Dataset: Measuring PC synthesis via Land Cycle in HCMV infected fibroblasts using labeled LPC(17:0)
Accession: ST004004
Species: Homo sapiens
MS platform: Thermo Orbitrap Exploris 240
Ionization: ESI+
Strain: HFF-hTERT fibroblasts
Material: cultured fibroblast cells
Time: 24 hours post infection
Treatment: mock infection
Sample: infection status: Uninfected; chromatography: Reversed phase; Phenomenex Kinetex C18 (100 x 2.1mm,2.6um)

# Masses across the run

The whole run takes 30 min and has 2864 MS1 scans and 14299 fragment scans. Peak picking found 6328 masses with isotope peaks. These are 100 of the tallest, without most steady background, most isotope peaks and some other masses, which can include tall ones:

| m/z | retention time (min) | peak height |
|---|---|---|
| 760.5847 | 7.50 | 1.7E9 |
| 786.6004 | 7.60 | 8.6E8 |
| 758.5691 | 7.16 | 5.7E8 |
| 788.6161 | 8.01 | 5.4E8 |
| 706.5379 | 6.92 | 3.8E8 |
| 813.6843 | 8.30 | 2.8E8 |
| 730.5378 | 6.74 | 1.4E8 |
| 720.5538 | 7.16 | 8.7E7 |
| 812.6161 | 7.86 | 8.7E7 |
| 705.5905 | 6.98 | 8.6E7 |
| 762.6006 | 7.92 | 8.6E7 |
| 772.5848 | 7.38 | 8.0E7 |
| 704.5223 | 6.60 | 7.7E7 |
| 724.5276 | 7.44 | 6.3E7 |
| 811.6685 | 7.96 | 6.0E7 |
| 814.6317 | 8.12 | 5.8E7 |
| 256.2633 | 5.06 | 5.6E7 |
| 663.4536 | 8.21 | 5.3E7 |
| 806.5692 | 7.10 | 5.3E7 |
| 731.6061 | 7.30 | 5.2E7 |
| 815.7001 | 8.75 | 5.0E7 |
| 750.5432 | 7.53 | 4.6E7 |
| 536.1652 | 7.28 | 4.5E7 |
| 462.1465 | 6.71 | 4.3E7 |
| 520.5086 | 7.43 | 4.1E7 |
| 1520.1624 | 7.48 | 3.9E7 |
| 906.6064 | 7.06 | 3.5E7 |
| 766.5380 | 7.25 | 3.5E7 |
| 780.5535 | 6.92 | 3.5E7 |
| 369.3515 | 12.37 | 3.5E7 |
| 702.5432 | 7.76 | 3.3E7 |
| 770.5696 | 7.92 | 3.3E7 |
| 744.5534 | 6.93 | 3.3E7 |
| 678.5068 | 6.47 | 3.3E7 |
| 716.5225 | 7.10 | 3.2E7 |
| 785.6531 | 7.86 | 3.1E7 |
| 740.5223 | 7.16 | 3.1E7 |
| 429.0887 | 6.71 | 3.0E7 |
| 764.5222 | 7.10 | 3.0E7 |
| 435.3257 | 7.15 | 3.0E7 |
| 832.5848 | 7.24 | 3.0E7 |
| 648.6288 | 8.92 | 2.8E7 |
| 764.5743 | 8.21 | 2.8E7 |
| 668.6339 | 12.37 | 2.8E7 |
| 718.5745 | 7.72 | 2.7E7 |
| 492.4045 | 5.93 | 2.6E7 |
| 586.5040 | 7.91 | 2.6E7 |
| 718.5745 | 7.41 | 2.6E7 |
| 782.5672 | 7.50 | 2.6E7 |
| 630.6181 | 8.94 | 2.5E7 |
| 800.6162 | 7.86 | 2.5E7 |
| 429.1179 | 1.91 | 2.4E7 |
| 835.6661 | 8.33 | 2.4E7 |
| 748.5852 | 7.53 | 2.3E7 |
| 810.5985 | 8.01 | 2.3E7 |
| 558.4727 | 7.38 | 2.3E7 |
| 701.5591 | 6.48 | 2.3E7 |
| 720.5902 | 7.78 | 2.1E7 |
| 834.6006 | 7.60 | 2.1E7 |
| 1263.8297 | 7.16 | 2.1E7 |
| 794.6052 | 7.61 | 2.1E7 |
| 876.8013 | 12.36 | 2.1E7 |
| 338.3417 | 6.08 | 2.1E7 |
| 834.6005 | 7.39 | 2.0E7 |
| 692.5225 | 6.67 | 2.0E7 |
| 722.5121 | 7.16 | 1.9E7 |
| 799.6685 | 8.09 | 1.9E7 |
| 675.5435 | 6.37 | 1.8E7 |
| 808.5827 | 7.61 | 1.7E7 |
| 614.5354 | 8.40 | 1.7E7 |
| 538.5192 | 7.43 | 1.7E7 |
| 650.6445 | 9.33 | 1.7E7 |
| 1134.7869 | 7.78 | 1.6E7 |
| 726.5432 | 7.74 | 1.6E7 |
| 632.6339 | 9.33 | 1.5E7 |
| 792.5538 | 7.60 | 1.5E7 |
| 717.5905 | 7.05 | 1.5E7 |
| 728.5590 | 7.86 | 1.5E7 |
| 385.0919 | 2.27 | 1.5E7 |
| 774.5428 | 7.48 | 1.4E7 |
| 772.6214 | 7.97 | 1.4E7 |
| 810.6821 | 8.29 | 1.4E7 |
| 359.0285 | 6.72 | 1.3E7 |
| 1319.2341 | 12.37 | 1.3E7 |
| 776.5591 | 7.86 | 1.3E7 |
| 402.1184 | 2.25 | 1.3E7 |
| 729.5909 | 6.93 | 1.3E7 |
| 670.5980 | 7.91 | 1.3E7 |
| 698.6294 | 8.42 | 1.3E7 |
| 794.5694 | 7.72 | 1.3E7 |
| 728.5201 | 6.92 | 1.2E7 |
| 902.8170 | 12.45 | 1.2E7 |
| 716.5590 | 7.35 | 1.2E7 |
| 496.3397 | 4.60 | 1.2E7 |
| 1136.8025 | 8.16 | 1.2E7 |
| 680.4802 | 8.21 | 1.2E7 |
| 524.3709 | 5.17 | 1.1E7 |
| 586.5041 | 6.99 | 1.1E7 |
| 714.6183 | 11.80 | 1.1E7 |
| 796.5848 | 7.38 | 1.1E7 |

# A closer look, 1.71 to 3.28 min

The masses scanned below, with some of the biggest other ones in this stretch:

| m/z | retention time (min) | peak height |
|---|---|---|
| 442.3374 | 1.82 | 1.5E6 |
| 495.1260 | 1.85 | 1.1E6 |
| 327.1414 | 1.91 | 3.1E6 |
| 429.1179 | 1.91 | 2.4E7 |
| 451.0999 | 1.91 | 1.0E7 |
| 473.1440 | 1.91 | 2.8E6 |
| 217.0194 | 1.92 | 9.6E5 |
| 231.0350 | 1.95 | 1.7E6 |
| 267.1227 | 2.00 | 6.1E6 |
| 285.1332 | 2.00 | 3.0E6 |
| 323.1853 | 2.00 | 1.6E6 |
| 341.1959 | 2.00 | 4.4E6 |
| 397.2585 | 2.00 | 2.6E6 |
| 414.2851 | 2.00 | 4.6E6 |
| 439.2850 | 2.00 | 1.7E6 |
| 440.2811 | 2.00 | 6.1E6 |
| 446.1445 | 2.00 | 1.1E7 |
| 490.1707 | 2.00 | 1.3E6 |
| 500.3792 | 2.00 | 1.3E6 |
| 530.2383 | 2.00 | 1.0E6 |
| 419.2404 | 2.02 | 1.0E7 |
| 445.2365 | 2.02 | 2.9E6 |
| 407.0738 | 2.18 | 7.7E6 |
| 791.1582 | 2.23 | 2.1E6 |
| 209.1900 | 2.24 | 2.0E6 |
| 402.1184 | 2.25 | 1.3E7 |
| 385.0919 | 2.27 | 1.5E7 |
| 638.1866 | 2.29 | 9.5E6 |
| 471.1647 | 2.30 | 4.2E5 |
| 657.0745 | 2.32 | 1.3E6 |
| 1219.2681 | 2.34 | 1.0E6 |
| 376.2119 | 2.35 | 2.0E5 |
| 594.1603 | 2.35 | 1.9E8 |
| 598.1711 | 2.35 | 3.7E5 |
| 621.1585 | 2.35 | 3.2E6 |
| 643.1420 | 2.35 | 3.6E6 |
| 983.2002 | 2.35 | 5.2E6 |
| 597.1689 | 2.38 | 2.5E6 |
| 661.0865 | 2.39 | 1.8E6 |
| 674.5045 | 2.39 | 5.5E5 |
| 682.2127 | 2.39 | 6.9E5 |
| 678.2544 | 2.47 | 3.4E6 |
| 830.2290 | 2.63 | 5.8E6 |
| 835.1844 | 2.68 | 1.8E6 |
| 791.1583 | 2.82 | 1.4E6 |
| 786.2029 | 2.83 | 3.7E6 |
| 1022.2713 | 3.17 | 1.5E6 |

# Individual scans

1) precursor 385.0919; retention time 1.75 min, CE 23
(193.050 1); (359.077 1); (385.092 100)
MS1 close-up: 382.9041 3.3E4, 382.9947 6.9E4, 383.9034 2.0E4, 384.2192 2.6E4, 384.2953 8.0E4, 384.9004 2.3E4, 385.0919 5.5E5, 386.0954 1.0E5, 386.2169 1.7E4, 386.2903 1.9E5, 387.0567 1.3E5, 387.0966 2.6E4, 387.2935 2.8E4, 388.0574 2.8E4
Tentative composition C20H17O8+. A better scan would help confirm this.
Assigned peaks: 193.050: C10H9O4+ | 359.077: C18H15O8+ (loss of C2H2) | 385.092: precursor

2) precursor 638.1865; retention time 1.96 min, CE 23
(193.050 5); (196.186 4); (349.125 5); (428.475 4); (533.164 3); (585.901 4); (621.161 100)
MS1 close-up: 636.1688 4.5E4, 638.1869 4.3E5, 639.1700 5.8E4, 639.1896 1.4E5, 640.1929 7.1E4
Neutral losses: NH3 to 621.161. Ranked ion formulas (unconfirmed): C33H36NO8S2+, score 0.14; C30H34F2NO10S+, score 0.13. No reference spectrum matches.

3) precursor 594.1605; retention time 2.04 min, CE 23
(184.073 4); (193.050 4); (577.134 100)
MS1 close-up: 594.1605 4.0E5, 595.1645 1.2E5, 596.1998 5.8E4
Tentative composition C30H28NO12+.
Assigned peaks: 577.134: C30H25O12+ (loss of NH3)

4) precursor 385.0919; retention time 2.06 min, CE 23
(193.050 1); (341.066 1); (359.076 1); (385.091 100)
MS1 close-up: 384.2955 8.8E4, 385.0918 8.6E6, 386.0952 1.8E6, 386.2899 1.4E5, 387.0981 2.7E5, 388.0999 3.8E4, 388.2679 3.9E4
Tentative composition C20H17O8+.
Assigned peaks: 193.050: C10H9O4+ | 341.066: C18H13O7+ (loss of C2H4O) | 359.076: C18H15O8+ (loss of C2H2) | 385.091: precursor

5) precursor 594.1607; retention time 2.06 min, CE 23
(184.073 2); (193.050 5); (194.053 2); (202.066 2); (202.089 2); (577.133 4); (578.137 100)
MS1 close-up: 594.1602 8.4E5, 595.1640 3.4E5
Tentative composition C30H28NO12+. A better scan would help confirm this.

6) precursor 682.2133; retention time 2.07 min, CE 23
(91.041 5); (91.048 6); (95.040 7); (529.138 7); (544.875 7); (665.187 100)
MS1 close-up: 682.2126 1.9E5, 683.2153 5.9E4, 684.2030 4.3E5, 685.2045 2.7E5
Neutral losses: NH3 to 665.187. No formula scored well. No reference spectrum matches.

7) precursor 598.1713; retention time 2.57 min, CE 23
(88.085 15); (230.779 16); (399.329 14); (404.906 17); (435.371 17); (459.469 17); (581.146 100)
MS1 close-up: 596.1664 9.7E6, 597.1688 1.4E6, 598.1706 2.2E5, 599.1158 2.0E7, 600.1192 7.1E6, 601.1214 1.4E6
Neutral losses: NH3 to 581.146. Ranked ion formulas (unconfirmed): C33H28NO10+, score 0.39. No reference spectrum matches.

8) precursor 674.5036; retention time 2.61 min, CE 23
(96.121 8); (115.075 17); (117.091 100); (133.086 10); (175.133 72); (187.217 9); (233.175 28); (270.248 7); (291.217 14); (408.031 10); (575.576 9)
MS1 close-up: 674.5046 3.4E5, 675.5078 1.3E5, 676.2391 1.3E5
[M+NH4]+ of C33H68O12; best candidate, uncertain: PPG (11), CC(O)COC(C)COC(C)COC(C)COC(C)COC(C)COC(C)COC(C)COC(C)COC(C)COC(C)CO. Likely class: Organooxygen compounds.
Assigned peaks: 115.075: C6H11O2+ | 117.091: C6H13O2+ | 133.086: C6H13O3+ | 175.133: C9H19O3+ | 233.175: C12H25O4+ | 291.217: C15H31O5+
Structure candidates for C33H68O12 [M+NH4]+, most likely first: PPG (11), CC(O)COC(C)COC(C)COC(C)COC(C)COC(C)COC(C)COC(C)COC(C)COC(C)COC(C)CO (69%) | something else (31%)

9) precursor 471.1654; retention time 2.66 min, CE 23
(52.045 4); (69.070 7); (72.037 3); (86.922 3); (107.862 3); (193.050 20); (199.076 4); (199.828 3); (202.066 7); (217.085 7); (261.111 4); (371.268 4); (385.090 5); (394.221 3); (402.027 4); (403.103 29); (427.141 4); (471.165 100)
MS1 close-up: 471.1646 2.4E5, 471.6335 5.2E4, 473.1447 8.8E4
Neutral losses: C5H8 to 403.103. No formula scored well. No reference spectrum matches.

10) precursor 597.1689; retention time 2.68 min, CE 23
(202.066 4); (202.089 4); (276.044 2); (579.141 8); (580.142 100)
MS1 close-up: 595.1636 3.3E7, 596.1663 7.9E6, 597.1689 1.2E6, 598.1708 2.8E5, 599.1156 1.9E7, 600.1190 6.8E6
Neutral losses: NH3 to 580.142. Ranked ion formulas (unconfirmed): C33H29N2O7S+, score 0.51. The first would be C33H25NO7S as [M+NH4]+. Assuming C33H29N2O7S+: fragment formulas: 580.142 C33H26NO7S+, 202.089 C9H16NO2S+. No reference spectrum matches.

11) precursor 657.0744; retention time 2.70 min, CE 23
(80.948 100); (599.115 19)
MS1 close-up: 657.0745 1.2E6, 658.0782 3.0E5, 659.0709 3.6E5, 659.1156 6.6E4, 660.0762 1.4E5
Reads as inorganic or metal-containing ion. A better scan would help confirm this.

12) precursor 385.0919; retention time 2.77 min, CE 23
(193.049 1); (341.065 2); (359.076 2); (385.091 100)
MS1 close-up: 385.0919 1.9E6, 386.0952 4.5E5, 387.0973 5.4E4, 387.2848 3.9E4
[M+H]+ of C20H16O8; best candidate, uncertain: O=C1OCCOC(=O)c2ccc(cc2)C(=O)OCCOC(=O)c2ccc1cc2.
Assigned peaks: 193.049: C10H9O4+ | 341.065: C18H13O7+ (loss of C2H4O) | 359.076: C18H15O8+ (loss of C2H2) | 385.091: precursor
Structure candidates for C20H16O8 [M+H]+, most likely first: O=C1OCCOC(=O)c2ccc(cc2)C(=O)OCCOC(=O)c2ccc1cc2 (63%) | O=C1OCCOC(=O)c2cccc(c2)C(=O)OCCOC(=O)c2cccc1c2 (5%) | something else (32%)

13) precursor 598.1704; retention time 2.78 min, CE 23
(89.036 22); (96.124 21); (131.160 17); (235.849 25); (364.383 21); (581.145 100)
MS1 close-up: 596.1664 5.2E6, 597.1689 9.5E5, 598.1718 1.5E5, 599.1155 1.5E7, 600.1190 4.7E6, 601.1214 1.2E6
No formula scored well. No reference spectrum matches.

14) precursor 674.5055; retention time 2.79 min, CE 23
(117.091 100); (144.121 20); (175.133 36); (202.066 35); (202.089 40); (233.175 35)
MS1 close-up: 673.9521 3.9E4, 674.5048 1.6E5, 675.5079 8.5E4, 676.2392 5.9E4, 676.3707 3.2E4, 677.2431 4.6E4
[M+NH4]+ of C33H68O12, probably PPG (11), CC(O)COC(C)COC(C)COC(C)COC(C)COC(C)COC(C)COC(C)COC(C)COC(C)COC(C)CO. A better scan would help confirm this.
Assigned peaks: 117.091: C6H13O2+ | 175.133: C9H19O3+ | 233.175: C12H25O4+
Structure candidates for C33H68O12 [M+NH4]+, most likely first: PPG (11), CC(O)COC(C)COC(C)COC(C)COC(C)COC(C)COC(C)COC(C)COC(C)COC(C)COC(C)CO (76%) | something else (24%)

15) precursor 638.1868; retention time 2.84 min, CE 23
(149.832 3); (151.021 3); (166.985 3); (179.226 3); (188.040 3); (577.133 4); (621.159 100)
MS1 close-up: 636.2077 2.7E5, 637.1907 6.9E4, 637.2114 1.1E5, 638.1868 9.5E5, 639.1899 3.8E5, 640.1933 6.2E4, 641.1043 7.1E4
Neutral losses: NH3 to 621.159. Ranked ion formulas (unconfirmed): C32H32NO13+, score 0.79. The first would be C32H28O13 as [M+NH4]+. Assuming C32H32NO13+: peaks explained: 621.159 C32H29O13+, 577.133 C30H25O12+. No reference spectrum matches.

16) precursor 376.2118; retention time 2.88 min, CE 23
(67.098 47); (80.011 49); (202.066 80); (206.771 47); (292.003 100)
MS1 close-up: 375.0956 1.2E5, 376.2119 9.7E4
Tentative composition C21H30NO5+. Some main peaks are unassigned, so the spectrum may be mixed.

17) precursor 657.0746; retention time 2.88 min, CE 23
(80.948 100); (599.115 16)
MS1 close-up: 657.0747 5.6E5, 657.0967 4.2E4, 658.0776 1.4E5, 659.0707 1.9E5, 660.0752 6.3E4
Reads as inorganic or metal-containing ion.

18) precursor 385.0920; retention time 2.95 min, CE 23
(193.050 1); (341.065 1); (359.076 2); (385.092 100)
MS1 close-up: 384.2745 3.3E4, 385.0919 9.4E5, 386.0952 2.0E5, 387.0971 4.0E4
[M+H]+ of C20H16O8; best candidate, uncertain: O=C1OCCOC(=O)c2ccc(cc2)C(=O)OCCOC(=O)c2ccc1cc2.
Assigned peaks: 193.050: C10H9O4+ | 341.065: C18H13O7+ (loss of C2H4O) | 359.076: C18H15O8+ (loss of C2H2) | 385.092: precursor
Structure candidates for C20H16O8 [M+H]+, most likely first: O=C1OCCOC(=O)c2ccc(cc2)C(=O)OCCOC(=O)c2ccc1cc2 (63%) | O=C1OCCOC(=O)c2cccc(c2)C(=O)OCCOC(=O)c2cccc1c2 (5%) | something else (32%)

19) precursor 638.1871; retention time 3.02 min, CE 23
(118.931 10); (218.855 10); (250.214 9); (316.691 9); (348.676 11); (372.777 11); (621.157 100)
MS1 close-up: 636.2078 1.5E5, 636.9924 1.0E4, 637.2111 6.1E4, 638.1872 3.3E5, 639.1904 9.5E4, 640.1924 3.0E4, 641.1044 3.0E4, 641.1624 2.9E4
No formula scored well. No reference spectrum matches.

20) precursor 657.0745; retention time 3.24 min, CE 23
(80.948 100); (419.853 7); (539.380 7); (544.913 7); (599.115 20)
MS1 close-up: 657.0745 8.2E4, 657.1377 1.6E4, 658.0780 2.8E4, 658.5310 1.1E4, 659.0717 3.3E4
Reads as inorganic or metal-containing ion.

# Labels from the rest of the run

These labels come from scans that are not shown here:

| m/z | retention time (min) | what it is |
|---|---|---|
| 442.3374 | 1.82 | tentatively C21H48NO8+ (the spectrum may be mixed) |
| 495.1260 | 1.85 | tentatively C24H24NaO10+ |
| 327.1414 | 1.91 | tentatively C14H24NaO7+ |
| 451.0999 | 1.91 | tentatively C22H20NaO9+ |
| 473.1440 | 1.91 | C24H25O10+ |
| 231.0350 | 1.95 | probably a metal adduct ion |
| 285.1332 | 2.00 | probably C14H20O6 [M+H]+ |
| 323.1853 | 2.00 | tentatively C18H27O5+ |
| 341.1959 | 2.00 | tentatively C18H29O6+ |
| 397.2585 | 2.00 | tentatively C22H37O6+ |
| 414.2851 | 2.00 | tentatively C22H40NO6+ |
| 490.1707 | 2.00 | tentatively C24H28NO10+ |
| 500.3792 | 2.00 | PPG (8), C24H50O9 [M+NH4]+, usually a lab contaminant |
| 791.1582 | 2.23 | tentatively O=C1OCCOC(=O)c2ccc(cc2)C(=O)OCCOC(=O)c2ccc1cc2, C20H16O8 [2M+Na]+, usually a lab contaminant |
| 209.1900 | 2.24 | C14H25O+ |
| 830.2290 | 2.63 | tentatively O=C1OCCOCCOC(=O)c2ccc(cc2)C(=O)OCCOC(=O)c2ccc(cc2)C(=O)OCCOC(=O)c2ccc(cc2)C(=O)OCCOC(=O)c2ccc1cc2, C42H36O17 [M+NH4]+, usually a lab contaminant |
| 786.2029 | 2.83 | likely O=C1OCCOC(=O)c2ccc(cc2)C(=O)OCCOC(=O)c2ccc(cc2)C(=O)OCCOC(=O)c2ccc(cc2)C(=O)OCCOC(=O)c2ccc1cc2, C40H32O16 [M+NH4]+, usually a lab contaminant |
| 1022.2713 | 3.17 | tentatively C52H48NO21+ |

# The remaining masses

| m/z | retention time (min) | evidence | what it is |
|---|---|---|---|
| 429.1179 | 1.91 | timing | probably [M+H]+ of the molecule that gives 451.0999 (tentatively C22H20O9) |
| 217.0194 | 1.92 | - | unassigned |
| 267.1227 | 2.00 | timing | probably [M+H-H2O]+ of the molecule that gives 285.1332 (C14H20O6) |
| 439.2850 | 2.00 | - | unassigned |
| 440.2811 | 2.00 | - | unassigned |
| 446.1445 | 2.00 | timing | probably [M+NH4]+ of the molecule that gives 451.0999 (tentatively C22H20O9) |
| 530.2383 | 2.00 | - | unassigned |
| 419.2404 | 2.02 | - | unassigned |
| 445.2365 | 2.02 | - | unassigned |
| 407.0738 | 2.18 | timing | probably [M+Na]+ of the molecule that gives 385.0919 (C20H16O8), usually a lab contaminant |
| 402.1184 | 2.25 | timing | probably [M+NH4]+ of the molecule that gives 385.0919 (C20H16O8), usually a lab contaminant |
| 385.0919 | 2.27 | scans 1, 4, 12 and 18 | tentatively O=C1OCCOC(=O)c2ccc(cc2)C(=O)OCCOC(=O)c2ccc1cc2, C20H16O8 [M+H]+, usually a lab contaminant |
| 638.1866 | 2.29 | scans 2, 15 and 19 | unassigned |
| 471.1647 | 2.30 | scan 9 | unassigned |
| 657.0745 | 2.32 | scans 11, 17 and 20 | probably an inorganic or metal-containing ion |
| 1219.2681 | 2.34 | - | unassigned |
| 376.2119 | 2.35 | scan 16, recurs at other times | tentatively C21H30NO5+ (the spectrum may be mixed) (perhaps background, or a peak's tail) |
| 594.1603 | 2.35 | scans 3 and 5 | tentatively C30H28NO12+ |
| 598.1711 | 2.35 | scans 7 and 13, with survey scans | probably an isotope peak of 594.1603 |
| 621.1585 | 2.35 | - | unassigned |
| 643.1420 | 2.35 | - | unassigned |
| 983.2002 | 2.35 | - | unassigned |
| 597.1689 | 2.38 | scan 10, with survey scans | probably an isotope peak of 594.1603 |
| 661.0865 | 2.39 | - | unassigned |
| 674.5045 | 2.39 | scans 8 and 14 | likely PPG (11), C33H68O12 [M+NH4]+, usually a lab contaminant |
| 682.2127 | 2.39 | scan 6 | unassigned |
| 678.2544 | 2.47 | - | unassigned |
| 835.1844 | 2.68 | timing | probably [M+Na]+ of the molecule that gives 830.2290 (C42H36O17), usually a lab contaminant |
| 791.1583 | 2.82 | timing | probably [M+Na]+ of the molecule that gives 786.2029 (C40H32O16), usually a lab contaminant |

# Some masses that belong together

- At 1.91 min, 3 masses probably come from one molecule, C22H20O9: 451.0999 [M+Na]+, 429.1179 [M+H]+ and 446.1445 [M+NH4]+.
- At 2.00 min, 2 masses probably come from one molecule, C14H20O6: 285.1332 [M+H]+ and 267.1227 [M+H-H2O]+.
- At 2.27 min, 3 masses probably come from one molecule, tentatively O=C1OCCOC(=O)c2ccc(cc2)C(=O)OCCOC(=O)c2ccc1cc2 (C20H16O8), usually a lab contaminant: 385.0919 [M+H]+, 407.0738 [M+Na]+ and 402.1184 [M+NH4]+.
- At 2.63 min, 2 masses probably come from one molecule, tentatively O=C1OCCOCCOC(=O)c2ccc(cc2)C(=O)OCCOC(=O)c2ccc(cc2)C(=O)OCCOC(=O)c2ccc(cc2)C(=O)OCCOC(=O)c2ccc1cc2 (C42H36O17), usually a lab contaminant: 830.2290 [M+NH4]+ and 835.1844 [M+Na]+.
- At 2.83 min, 2 masses probably come from one molecule, likely O=C1OCCOC(=O)c2ccc(cc2)C(=O)OCCOC(=O)c2ccc(cc2)C(=O)OCCOC(=O)c2ccc(cc2)C(=O)OCCOC(=O)c2ccc1cc2 (C40H32O16), usually a lab contaminant: 786.2029 [M+NH4]+ and 791.1583 [M+Na]+.